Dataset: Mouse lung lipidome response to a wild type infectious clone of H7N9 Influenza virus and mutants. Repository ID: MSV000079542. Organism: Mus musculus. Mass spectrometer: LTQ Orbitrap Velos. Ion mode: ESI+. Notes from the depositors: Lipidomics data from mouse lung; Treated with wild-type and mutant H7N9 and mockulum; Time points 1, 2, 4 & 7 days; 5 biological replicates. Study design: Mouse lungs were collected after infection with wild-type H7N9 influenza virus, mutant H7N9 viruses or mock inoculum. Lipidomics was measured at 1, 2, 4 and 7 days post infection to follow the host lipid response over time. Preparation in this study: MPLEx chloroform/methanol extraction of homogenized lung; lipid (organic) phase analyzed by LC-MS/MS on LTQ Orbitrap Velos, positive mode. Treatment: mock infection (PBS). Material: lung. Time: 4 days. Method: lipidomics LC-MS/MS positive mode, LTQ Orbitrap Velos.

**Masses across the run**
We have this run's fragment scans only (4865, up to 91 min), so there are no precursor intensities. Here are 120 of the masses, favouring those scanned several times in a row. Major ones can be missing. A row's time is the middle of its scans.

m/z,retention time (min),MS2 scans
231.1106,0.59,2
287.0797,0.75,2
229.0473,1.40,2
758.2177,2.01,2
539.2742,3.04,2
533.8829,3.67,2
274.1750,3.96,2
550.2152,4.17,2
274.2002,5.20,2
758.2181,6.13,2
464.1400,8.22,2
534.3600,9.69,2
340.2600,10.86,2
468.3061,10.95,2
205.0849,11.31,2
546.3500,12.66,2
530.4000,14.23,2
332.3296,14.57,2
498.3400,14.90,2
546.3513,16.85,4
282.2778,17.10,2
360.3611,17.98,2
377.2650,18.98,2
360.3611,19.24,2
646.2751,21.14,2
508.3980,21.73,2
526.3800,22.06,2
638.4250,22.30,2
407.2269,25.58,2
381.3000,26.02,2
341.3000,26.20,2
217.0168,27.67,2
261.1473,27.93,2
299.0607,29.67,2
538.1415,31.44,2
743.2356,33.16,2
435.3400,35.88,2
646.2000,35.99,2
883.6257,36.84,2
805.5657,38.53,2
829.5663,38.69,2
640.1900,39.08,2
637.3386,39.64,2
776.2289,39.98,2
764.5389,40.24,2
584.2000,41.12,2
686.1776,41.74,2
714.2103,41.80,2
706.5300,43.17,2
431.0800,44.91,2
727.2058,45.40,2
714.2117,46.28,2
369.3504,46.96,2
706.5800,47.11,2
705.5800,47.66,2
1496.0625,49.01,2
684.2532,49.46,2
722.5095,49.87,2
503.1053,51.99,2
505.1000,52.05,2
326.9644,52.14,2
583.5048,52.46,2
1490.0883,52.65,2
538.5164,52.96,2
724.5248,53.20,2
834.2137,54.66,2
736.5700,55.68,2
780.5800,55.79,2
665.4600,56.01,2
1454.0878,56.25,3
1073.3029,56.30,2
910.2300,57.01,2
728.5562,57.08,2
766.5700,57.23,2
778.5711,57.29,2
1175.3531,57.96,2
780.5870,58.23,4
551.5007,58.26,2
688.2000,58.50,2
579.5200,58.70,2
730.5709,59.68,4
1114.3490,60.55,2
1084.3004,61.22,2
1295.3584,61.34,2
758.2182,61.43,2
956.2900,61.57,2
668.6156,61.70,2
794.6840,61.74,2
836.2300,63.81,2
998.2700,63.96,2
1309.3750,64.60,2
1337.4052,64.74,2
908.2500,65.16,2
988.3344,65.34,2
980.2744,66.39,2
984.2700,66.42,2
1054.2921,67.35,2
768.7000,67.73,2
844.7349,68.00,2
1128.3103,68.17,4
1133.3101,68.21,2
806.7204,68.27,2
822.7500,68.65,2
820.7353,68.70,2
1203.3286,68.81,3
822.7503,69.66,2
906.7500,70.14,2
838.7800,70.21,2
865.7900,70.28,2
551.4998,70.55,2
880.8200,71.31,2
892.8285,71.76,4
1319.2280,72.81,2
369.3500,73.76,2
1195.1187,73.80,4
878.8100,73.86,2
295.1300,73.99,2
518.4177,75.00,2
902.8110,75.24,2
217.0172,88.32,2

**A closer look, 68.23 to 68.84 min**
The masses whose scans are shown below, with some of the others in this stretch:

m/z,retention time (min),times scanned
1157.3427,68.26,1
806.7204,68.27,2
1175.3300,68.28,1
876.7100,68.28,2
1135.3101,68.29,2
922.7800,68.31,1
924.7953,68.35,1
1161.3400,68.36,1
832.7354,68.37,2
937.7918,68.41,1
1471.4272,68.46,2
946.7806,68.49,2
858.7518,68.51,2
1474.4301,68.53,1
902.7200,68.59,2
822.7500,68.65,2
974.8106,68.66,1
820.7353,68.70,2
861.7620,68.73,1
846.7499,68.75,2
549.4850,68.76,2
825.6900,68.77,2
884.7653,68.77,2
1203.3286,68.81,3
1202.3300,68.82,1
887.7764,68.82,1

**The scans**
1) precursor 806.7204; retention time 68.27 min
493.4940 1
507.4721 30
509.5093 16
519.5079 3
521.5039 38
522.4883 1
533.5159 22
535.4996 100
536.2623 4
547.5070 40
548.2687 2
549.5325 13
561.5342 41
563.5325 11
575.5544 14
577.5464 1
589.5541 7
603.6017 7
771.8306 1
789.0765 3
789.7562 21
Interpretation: The ion is C50H96NO6+. A better scan would help confirm this.

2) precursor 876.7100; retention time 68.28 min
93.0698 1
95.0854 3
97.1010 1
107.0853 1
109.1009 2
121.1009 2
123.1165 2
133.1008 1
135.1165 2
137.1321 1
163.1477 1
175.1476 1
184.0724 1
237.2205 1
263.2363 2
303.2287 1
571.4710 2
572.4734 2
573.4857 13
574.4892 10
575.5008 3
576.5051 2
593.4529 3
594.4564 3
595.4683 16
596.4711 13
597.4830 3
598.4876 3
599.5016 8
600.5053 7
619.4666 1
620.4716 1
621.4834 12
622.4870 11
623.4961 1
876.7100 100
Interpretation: Tentative composition C55H96NaO6+.

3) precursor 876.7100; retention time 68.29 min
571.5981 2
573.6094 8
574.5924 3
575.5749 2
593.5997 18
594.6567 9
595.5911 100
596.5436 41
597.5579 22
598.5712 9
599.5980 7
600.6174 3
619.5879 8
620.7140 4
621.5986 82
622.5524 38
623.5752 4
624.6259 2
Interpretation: Tentative composition C55H96NaO6+. What was isolated is the M+1 isotope of that ion.

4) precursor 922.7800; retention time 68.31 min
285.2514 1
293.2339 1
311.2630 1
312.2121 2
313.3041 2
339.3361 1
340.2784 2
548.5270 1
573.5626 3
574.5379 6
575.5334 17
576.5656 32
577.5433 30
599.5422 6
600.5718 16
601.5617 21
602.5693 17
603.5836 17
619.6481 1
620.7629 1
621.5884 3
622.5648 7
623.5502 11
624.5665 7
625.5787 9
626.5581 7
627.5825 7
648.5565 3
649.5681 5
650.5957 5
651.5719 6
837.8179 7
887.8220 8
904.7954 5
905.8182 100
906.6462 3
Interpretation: Fragments: 627.5825 C46H75+, 603.5836 C44H75+, 602.5693 C36H76NO5+, 600.5718 C40H74NO2+. Tentative composition C59H104NO6+.

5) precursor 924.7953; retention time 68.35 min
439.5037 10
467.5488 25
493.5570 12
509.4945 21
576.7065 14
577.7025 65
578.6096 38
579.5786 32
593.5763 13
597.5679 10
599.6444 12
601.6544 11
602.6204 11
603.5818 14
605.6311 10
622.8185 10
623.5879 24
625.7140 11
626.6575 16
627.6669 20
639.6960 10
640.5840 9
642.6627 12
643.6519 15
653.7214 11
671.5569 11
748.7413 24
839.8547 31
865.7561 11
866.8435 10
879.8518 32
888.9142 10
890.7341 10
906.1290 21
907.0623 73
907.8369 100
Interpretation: Peaks explained: 626.6575 C44H84N+, 603.5818 C44H75+, 599.6444 C43H83+. Tentative composition C59H106NO6+.

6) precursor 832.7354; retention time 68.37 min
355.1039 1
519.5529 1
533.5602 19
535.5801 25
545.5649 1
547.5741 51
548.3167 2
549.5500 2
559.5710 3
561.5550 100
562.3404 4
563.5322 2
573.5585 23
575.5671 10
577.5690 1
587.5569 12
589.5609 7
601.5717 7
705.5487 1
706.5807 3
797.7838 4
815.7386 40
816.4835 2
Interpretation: Tentative composition C52H98NO6+. A better scan would help confirm this.

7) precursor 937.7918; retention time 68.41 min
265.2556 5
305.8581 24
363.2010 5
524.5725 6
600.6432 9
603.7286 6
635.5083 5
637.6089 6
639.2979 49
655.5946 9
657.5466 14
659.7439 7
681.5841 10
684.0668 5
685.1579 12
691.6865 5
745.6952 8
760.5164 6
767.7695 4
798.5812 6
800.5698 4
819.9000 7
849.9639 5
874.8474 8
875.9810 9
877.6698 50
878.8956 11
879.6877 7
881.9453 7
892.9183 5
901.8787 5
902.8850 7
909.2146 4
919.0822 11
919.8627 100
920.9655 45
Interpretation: Tentative composition C59H105N2O6+. This ion alone may not settle the call.

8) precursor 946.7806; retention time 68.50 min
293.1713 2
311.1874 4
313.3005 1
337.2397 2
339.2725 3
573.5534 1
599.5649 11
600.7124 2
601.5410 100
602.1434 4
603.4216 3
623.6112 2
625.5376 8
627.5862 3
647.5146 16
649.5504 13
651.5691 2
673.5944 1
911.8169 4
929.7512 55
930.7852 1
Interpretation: Tentative composition C61H104NO6+.

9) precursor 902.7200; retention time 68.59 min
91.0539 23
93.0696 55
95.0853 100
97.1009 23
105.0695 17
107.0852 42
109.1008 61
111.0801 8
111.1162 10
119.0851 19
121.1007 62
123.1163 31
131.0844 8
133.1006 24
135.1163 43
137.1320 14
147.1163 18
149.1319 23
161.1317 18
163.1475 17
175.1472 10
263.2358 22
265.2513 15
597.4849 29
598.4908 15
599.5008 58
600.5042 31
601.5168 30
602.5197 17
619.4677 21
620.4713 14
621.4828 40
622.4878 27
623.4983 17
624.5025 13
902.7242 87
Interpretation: Fragments with one fitting formula: 135.1163 C10H15+, 121.1007 C9H13+, 109.1008 C8H13+, 95.0853 C7H11+, 93.0696 C7H9+.

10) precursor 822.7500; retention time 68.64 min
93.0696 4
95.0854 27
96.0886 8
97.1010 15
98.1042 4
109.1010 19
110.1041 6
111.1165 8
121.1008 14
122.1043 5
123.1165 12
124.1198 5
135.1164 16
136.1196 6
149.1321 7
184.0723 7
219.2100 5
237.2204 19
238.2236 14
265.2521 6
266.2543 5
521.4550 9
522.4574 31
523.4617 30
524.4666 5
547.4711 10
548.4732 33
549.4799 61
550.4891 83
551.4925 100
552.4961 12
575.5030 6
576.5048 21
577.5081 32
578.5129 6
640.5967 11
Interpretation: The ion is C51H100NO6+. A better scan would help confirm this.

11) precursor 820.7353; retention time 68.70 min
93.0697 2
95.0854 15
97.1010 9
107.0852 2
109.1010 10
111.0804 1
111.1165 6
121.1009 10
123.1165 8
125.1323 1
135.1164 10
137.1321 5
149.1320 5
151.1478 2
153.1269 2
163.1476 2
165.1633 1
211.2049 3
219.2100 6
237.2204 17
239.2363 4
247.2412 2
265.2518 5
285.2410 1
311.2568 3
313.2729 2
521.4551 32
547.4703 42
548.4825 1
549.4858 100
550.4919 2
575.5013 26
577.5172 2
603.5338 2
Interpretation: Fragment formulas: 549.4858 C35H65O4+, 547.4703 C35H63O4+. Level 3: TG 48:2 | C51H94O6 | [M+NH4]+.

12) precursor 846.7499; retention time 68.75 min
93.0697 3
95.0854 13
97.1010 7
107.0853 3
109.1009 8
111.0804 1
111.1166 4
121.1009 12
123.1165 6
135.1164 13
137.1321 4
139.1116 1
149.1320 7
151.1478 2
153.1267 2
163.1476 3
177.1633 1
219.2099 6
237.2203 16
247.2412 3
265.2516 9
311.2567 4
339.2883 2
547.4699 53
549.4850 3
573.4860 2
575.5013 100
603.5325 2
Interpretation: [M+NH4]+ of TG 50:3, C53H96O6 (rule-based lipid annotation). Only the total of carbons and double bonds is known.

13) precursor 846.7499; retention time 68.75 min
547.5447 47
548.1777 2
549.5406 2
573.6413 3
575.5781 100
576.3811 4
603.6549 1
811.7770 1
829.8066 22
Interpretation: The ion is C53H100NO6+. A better scan would help confirm this.

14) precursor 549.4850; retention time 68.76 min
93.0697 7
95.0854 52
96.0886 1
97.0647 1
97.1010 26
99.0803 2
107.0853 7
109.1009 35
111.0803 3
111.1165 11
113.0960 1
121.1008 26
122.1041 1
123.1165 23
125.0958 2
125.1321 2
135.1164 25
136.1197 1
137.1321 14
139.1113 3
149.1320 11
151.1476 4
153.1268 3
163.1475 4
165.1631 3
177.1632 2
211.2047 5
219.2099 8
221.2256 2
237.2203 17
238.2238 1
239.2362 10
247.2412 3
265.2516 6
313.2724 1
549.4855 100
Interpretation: Assigned ions: 121.1008 C9H13+, 109.1009 C8H13+, 95.0854 C7H11+. The ion is C35H65O4+.

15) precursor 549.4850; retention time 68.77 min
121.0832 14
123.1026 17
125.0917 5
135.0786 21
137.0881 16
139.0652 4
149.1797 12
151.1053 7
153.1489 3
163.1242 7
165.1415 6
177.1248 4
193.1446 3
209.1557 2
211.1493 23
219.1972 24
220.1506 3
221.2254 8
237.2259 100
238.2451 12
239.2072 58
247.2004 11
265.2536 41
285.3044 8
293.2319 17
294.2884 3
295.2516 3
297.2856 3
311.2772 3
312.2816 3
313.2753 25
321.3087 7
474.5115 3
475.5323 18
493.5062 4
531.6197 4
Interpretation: The ion is C35H65O4+. A better scan would help confirm this.

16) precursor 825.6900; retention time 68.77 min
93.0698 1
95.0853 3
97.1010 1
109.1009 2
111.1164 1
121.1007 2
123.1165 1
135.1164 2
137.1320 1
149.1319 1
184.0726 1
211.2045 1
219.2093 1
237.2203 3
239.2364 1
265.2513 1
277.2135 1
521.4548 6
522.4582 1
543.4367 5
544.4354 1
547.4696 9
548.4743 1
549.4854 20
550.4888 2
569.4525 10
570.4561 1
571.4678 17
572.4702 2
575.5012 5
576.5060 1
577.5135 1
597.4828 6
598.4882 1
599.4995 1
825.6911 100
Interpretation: Appears at about the same time as scan 11, and together they fit one molecule, C51H94O6, as [M+NH4]+ there and [M+Na]+ here. The ion is then C51H94NaO6+.

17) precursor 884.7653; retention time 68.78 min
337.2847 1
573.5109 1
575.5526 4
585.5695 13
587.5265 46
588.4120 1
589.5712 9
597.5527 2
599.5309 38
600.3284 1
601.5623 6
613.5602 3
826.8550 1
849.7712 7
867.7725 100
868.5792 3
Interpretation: Tentative composition C56H102NO6+.

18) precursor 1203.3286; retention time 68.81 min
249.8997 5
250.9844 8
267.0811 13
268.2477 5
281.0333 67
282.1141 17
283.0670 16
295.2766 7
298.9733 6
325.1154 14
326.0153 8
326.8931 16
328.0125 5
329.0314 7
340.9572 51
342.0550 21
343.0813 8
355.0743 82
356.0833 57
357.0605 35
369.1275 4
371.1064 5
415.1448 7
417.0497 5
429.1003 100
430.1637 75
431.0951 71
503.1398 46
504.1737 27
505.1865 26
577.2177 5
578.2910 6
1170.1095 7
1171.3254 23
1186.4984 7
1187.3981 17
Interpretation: Likely siloxane background ion. A better scan would help confirm this.

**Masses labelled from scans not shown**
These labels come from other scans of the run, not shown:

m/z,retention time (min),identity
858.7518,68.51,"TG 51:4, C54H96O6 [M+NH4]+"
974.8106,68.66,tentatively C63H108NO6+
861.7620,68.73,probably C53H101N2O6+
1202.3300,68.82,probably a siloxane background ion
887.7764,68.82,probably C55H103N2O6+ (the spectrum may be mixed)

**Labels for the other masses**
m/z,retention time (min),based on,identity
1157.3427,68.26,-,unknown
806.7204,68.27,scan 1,probably C50H96NO6+
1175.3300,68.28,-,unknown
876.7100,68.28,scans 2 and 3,perhaps an isotope peak of C55H96NaO6+
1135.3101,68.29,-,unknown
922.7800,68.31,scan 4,tentatively C59H104NO6+
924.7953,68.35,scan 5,tentatively C59H106NO6+
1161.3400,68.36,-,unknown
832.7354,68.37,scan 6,tentatively C52H98NO6+
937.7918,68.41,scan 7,tentatively C59H105N2O6+
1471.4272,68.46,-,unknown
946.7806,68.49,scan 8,tentatively C61H104NO6+
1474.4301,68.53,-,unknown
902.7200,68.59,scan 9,unknown
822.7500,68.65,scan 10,probably C51H100NO6+
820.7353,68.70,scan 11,"TG 48:2, C51H94O6 [M+NH4]+"
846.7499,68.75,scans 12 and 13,"TG 50:3, C53H96O6 [M+NH4]+"
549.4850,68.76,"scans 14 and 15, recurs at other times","C35H65O4+ (perhaps background, or a peak's tail)"
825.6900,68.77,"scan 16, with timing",probably [M+Na]+ of the molecule that gives 820.7353 (TG 48:2)
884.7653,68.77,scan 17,tentatively C56H102NO6+
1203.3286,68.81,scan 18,probably a siloxane background ion

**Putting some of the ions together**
- At 68.70 min, 2 masses probably come from one molecule, TG 48:2 (C51H94O6): 820.7353 [M+NH4]+ and 825.6900 [M+Na]+.